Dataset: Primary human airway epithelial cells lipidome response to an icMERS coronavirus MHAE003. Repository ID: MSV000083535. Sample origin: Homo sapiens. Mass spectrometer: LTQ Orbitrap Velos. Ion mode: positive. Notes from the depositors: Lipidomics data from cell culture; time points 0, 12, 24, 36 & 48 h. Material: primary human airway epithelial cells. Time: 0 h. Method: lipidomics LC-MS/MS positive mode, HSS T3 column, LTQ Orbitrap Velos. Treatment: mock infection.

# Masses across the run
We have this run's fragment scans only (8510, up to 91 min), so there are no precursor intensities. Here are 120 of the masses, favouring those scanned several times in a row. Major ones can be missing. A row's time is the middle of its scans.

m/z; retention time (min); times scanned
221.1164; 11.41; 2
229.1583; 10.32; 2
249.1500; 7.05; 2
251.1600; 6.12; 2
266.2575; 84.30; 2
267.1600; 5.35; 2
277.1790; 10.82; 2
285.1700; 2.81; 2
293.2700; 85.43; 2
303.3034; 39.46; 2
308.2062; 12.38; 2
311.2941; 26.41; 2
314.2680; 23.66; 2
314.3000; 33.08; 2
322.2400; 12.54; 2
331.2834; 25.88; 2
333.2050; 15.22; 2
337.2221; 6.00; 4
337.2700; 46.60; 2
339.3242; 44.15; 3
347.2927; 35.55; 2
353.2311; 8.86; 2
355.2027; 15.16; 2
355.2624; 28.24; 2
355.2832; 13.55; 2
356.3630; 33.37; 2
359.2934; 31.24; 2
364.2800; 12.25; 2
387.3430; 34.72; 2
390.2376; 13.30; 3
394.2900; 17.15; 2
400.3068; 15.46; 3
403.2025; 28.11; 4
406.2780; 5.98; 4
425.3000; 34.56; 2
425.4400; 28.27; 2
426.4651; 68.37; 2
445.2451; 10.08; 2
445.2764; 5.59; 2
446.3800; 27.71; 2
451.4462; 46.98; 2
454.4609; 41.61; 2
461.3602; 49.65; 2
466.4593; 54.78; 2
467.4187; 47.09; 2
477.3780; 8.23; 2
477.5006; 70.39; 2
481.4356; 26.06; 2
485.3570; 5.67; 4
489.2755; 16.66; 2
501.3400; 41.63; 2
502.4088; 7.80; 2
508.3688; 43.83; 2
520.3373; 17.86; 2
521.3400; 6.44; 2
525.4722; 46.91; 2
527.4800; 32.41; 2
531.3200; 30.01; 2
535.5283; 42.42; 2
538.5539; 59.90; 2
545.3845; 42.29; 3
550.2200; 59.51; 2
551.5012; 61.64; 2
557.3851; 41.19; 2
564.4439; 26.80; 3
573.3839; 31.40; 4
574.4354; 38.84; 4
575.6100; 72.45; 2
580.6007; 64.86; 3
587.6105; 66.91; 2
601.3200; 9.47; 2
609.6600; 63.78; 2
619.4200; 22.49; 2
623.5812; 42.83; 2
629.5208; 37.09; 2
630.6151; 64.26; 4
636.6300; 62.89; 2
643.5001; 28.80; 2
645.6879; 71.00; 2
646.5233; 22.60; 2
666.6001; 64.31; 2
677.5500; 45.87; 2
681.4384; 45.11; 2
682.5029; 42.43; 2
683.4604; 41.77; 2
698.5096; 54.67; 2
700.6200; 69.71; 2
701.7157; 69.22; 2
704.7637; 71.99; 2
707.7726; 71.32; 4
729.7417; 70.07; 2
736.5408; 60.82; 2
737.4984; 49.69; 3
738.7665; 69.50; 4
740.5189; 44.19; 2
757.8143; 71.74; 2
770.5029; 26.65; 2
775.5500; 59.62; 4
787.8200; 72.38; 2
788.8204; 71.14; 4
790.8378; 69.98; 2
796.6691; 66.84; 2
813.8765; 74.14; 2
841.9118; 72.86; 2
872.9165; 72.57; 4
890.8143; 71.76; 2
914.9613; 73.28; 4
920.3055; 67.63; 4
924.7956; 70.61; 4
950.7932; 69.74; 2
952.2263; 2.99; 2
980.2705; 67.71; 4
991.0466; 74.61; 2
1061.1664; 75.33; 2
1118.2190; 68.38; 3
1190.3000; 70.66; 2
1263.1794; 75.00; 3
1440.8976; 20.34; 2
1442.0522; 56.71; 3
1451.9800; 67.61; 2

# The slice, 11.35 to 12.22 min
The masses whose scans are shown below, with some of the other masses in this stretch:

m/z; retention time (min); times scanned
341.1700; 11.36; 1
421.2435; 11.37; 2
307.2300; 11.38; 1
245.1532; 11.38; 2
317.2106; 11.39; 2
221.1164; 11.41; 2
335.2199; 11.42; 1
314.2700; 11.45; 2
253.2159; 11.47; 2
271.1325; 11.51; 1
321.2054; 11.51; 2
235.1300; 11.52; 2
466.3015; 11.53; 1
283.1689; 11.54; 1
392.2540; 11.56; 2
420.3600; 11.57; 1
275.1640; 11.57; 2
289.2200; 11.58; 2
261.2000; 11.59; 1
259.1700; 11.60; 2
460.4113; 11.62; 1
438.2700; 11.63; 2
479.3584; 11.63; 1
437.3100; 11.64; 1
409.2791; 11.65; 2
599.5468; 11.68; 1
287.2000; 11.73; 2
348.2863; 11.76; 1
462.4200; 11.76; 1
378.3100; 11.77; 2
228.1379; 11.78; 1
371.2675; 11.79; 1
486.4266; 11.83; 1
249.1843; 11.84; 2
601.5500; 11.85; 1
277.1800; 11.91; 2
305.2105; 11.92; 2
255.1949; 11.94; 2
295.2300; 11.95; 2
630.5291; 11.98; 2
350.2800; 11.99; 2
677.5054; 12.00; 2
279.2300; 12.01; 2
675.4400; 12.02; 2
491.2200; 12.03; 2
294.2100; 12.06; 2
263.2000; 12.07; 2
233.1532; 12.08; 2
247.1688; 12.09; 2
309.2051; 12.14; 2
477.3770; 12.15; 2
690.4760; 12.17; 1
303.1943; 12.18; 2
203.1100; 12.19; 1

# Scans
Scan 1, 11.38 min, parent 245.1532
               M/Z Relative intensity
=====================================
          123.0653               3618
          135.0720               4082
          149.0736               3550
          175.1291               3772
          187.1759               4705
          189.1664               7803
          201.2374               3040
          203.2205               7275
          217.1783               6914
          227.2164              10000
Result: Ion formula C16H21O2+; adduct and structure open. This scan alone may not settle the call. Much of the strong signal is not assigned to this ion.

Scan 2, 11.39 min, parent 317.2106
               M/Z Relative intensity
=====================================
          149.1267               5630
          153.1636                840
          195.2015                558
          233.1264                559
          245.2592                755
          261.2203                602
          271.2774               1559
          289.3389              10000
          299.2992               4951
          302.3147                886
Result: Ion formula C20H29O3+; adduct and structure open. This scan alone may not settle the call. Much of the strong signal is not assigned to this ion.

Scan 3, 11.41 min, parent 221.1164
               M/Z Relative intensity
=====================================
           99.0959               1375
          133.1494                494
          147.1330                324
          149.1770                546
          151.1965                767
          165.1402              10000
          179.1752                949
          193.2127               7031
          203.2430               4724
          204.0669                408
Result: Ion formula C13H17O3+; adduct and structure open. This scan alone may not settle the call. Much of the strong signal is not assigned to this ion.

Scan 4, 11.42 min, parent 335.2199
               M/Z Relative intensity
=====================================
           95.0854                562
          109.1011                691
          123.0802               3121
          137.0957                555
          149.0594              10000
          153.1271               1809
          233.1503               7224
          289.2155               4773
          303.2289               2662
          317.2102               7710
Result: Likely formula C20H30O4 ([M+H]+, ion C20H31O4+). (p = 0.72).
Assigned peaks: 95.0854 C7H11+; 109.1011 C8H13+; 123.0802 C8H11O+; 137.0957 C9H13O+; 149.0594 C9H9O2+; 153.1271 C10H17O+; 289.2155 C19H29O2+; 317.2102 C20H29O3+

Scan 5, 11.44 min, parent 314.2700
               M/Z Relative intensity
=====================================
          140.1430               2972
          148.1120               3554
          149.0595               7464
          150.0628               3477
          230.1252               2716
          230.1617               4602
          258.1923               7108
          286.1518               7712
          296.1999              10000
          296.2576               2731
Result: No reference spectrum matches. Formula: undetermined. By mass alone: 140.1430 C9H18N+.

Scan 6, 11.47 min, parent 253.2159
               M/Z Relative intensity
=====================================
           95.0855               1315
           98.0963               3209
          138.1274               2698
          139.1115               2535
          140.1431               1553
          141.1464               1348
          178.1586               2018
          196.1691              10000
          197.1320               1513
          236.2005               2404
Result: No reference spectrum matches. Formula: undetermined. By mass alone: 95.0855 C7H11+.

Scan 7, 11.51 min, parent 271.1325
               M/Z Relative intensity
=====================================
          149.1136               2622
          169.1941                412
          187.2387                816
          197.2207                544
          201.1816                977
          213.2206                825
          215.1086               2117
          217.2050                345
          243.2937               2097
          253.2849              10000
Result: Ion formula C17H19O3+; adduct and structure open. This scan alone may not settle the call. Much of the strong signal is not assigned to this ion.

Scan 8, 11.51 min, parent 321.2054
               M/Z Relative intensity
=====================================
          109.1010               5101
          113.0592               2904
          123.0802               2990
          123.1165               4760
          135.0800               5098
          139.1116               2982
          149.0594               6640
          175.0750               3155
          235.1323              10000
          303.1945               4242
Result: Best ion formula, uncertain: C19H29O4+. (p = 0.81).
Assigned peaks: 109.1010 C8H13+; 113.0592 C6H9O2+; 123.0802 C8H11O+; 123.1165 C9H15+; 135.0800 C9H11O+; 139.1116 C9H15O+; 149.0594 C9H9O2+; 175.0750 C11H11O2+; 235.1323 C14H19O3+; 303.1945 C19H27O3+

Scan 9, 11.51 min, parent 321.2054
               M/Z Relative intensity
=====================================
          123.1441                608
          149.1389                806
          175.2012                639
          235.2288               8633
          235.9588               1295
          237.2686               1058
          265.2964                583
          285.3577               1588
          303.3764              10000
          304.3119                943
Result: Best ion formula, uncertain: C19H29O4+. This scan alone may not settle the call. Much of the strong signal is not assigned to this ion.

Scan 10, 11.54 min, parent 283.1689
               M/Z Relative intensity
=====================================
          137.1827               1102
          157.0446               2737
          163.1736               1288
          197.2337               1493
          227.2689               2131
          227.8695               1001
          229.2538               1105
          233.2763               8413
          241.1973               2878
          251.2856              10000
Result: Best ion formula, uncertain: C19H23O2+. Possibly formed in the source. Much of the strong signal is not assigned to this ion.

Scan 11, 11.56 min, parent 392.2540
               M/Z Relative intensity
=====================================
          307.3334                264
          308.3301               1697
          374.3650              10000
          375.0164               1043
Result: Ion formula C21H34N3O4+; adduct and structure open. This scan alone may not settle the call. Much of the strong signal is not assigned to this ion.

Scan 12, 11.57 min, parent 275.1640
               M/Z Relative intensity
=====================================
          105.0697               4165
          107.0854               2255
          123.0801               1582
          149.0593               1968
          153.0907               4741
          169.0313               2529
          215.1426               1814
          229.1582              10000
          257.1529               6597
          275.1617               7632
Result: Ion formula C17H23O3+; adduct and structure open. (p = 0.98).
Assigned peaks: 105.0697 C8H9+; 107.0854 C8H11+; 123.0801 C8H11O+; 149.0593 C9H9O2+; 153.0907 C9H13O2+; 215.1426 C15H19O+; 229.1582 C16H21O+; 257.1529 C17H21O2+; 275.1617 C17H23O3+ precursor

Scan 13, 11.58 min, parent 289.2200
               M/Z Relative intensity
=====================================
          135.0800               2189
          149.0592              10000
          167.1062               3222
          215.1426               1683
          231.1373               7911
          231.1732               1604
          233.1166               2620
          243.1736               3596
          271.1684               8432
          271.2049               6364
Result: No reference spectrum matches. Formula: undetermined.

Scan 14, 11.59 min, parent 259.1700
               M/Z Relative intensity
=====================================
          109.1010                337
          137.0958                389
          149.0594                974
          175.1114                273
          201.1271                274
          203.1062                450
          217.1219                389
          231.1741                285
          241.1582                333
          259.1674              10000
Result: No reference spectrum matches. Candidate ion formulas, none certain: C17H23O2+, score 0.75. If C17H23O2+: fragment formulas: 241.1582 C17H21O+, 231.1741 C16H23O+, 217.1219 C14H17O2+, 203.1062 C13H15O2+, 201.1271 C14H17O+, 175.1114 C12H15O+, 149.0594 C9H9O2+, 137.0958 C9H13O+, 109.1010 C8H13+.

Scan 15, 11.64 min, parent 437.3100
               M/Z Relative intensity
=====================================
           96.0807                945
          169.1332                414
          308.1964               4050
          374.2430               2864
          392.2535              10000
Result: Best ion formula, uncertain: C23H41N4O4+. (p = 0.54).
Assigned peaks: 96.0807 C6H10N+; 169.1332 C9H17N2O+; 308.1964 C16H26N3O3+; 374.2430 C21H32N3O3+; 392.2535 C21H34N3O4+

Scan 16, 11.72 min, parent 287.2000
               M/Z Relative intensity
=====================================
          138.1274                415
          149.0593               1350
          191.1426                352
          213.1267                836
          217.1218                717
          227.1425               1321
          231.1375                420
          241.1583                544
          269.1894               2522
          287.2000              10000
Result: Ion formula C19H27O2+; adduct and structure open. (p = 1.00).
Assigned peaks: 149.0593 C9H9O2+; 191.1426 C13H19O+; 213.1267 C15H17O+; 217.1218 C14H17O2+; 227.1425 C16H19O+; 231.1375 C15H19O2+; 241.1583 C17H21O+; 269.1894 C19H25O+; 287.2000 C19H27O2+ precursor

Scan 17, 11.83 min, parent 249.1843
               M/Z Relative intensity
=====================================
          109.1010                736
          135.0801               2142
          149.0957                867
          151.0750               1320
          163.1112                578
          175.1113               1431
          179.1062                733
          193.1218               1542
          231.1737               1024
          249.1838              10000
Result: Likely formula C16H24O2 ([M+H]+, ion C16H25O2+). (p = 0.98).
Assigned peaks: 109.1010 C8H13+; 135.0801 C9H11O+; 149.0957 C10H13O+; 151.0750 C9H11O2+; 163.1112 C11H15O+; 175.1113 C12H15O+; 179.1062 C11H15O2+; 193.1218 C12H17O2+; 231.1737 C16H23O+; 249.1838 C16H25O2+ precursor

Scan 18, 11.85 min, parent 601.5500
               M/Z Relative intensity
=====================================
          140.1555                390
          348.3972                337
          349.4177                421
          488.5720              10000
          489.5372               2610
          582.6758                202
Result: Likely inorganic or metal-containing ion. This scan alone may not settle the call. (p = 0.78)

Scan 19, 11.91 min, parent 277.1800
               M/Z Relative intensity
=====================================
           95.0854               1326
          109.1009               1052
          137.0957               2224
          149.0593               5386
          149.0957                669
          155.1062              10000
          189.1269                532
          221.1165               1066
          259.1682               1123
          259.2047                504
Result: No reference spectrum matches. Candidate ion formulas, none certain: C17H25O3+, score 0.84. If C17H25O3+: fragments: 259.1682 C17H23O2+, 221.1165 C13H17O3+, 189.1269 C13H17O+, 155.1062 C9H15O2+, 149.0957 C10H13O+, 149.0593 C9H9O2+, 137.0957 C9H13O+, 109.1009 C8H13+, 95.0854 C7H11+.

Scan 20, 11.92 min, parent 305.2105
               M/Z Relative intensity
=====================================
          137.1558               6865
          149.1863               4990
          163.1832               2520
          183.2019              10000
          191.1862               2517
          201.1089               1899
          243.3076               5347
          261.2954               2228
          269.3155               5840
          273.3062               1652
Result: Ion formula C19H29O3+; adduct and structure open. This scan alone may not settle the call. Much of the strong signal is not assigned to this ion.

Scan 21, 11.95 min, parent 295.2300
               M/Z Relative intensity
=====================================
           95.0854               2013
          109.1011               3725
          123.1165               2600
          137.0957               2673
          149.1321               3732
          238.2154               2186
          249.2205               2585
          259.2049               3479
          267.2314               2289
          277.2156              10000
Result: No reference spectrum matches. Formula: undetermined. By mass alone: 95.0854 C7H11+.

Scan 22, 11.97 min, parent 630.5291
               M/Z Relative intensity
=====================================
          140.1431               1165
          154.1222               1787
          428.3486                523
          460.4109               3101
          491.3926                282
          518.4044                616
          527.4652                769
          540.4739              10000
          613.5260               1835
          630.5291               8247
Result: Likely inorganic or metal-containing ion. This scan alone may not settle the call. (p = 0.78)

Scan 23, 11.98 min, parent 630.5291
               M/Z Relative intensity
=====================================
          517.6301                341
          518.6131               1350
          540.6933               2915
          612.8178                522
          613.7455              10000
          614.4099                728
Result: Likely inorganic or metal-containing ion. (p = 0.80)

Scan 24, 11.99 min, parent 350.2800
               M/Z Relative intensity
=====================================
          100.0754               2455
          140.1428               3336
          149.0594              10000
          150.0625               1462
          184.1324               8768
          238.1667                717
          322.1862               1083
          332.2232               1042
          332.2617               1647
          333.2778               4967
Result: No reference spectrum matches. Candidate ion formulas, none certain: C20H36N3O2+, score 0.16. By mass alone: 140.1428 C9H18N+.

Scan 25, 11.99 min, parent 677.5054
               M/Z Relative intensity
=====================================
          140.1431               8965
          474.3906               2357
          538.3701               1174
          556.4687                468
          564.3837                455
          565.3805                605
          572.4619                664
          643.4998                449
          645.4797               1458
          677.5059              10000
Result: Best ion formula, uncertain: C37H74O8P+. This scan alone may not settle the call.

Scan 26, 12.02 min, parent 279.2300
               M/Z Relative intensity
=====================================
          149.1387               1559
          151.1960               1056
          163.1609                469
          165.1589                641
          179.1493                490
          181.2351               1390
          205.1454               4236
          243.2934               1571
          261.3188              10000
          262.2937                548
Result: Ion formula C18H31O2+; adduct and structure open. This scan alone may not settle the call. Much of the strong signal is not assigned to this ion.

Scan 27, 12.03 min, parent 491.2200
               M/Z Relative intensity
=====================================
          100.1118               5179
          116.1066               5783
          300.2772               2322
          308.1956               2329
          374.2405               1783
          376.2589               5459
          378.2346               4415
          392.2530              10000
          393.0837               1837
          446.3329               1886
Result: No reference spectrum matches. Formula: undetermined. By mass alone: 100.1118 C6H14N+.

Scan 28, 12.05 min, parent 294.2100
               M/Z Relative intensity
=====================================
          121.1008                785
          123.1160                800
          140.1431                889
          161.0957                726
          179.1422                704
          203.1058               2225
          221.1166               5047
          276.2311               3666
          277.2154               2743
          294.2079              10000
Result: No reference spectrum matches. Formula: undetermined.

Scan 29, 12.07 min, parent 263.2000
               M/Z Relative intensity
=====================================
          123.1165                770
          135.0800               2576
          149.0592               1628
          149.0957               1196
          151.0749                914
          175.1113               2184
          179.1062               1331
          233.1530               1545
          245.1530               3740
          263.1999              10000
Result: Best ion formula, uncertain: C17H27O2+. (p = 0.89).
Assigned peaks: 123.1165 C9H15+; 135.0800 C9H11O+; 149.0592 C9H9O2+; 149.0957 C10H13O+; 151.0749 C9H11O2+; 175.1113 C12H15O+; 179.1062 C11H15O2+; 233.1530 C15H21O2+; 263.1999 C17H27O2+ precursor

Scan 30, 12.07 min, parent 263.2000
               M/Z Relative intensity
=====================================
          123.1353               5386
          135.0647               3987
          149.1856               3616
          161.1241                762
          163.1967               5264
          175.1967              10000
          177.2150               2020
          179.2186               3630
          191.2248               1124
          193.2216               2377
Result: Best ion formula, uncertain: C17H27O2+. This scan alone may not settle the call. Much of the strong signal is not assigned to this ion.

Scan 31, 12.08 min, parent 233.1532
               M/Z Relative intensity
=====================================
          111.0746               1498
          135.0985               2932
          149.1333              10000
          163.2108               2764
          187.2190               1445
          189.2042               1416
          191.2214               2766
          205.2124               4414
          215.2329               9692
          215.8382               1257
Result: Ion formula C15H21O2+; adduct and structure open. This scan alone may not settle the call. Much of the strong signal is not assigned to this ion.

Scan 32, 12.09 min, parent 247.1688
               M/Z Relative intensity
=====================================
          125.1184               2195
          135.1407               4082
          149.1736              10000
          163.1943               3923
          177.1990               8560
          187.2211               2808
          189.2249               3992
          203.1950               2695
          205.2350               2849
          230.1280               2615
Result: Ion formula C16H23O2+; adduct and structure open. This scan alone may not settle the call. Much of the strong signal is not assigned to this ion.

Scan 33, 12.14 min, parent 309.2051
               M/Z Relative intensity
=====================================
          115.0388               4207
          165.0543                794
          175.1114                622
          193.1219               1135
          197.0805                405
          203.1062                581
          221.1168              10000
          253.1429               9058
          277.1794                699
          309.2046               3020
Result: Ion formula C18H29O4+; adduct and structure open. (p = 0.99).
Assigned peaks: 115.0388 C5H7O3+; 165.0543 C9H9O3+; 175.1114 C12H15O+; 193.1219 C12H17O2+; 197.0805 C10H13O4+; 221.1168 C13H17O3+; 253.1429 C14H21O4+; 277.1794 C17H25O3+; 309.2046 C18H29O4+ precursor

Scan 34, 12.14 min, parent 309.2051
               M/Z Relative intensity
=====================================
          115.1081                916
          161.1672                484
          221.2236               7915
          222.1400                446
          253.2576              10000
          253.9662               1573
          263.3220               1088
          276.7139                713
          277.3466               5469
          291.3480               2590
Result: Ion formula C18H29O4+; adduct and structure open. This scan alone may not settle the call. Much of the strong signal is not assigned to this ion.

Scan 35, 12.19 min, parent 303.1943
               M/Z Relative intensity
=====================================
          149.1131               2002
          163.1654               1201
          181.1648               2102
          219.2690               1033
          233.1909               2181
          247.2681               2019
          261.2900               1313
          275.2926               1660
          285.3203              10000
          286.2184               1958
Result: Ion formula C19H27O3+; adduct and structure open. This scan alone may not settle the call. Much of the strong signal is not assigned to this ion.

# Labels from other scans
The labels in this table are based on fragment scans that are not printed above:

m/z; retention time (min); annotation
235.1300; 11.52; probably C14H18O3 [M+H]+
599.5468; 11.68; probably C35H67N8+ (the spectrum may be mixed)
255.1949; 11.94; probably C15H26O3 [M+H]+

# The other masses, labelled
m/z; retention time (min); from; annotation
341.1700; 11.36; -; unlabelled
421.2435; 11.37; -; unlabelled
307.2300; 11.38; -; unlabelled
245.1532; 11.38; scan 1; probably C16H21O2+ (the spectrum may be mixed)
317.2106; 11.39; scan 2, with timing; probably [M+H-H2O]+ of the molecule that gives 335.2199 (C20H30O4)
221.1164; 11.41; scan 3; probably C13H17O3+ (the spectrum may be mixed)
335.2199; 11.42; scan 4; probably C20H30O4 [M+H]+
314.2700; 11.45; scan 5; unlabelled
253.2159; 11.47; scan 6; unlabelled
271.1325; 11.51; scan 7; probably C17H19O3+ (the spectrum may be mixed)
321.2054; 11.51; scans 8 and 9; tentatively C19H29O4+
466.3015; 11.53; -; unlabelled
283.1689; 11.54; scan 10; tentatively C19H23O2+ (the spectrum may be mixed)
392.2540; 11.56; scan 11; probably C21H34N3O4+ (the spectrum may be mixed)
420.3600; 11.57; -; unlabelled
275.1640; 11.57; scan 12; C17H23O3+
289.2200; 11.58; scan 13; unlabelled
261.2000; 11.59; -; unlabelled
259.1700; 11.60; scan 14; unlabelled
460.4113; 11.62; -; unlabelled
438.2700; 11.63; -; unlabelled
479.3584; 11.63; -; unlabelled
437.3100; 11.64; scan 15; tentatively C23H41N4O4+
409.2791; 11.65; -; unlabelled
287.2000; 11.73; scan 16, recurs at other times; C19H27O2+ (perhaps background, or a peak's tail)
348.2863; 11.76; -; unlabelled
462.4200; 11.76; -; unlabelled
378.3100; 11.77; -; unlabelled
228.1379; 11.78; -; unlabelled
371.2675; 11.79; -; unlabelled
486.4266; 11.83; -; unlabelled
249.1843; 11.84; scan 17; probably C16H24O2 [M+H]+
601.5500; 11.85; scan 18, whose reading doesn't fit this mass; unlabelled
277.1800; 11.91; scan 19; unlabelled
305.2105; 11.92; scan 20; probably C19H29O3+ (the spectrum may be mixed)
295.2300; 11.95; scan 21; unlabelled
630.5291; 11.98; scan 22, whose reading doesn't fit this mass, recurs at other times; unlabelled (perhaps background, or a peak's tail)
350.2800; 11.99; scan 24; unlabelled
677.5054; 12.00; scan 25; tentatively C37H74O8P+
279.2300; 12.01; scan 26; probably C18H31O2+ (the spectrum may be mixed)
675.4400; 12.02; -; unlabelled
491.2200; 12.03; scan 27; unlabelled
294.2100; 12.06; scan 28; unlabelled
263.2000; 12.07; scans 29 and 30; tentatively C17H27O2+
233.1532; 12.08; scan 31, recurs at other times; probably C15H21O2+ (the spectrum may be mixed) (perhaps background, or a peak's tail)
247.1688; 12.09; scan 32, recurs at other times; probably C16H23O2+ (the spectrum may be mixed) (perhaps background, or a peak's tail)
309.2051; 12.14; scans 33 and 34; C18H29O4+
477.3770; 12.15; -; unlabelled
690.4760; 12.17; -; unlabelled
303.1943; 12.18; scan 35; probably C19H27O3+ (the spectrum may be mixed)
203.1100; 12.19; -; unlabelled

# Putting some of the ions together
- At 11.42 min, 2 masses probably come from one molecule, C20H30O4: 335.2199 [M+H]+ and 317.2106 [M+H-H2O]+.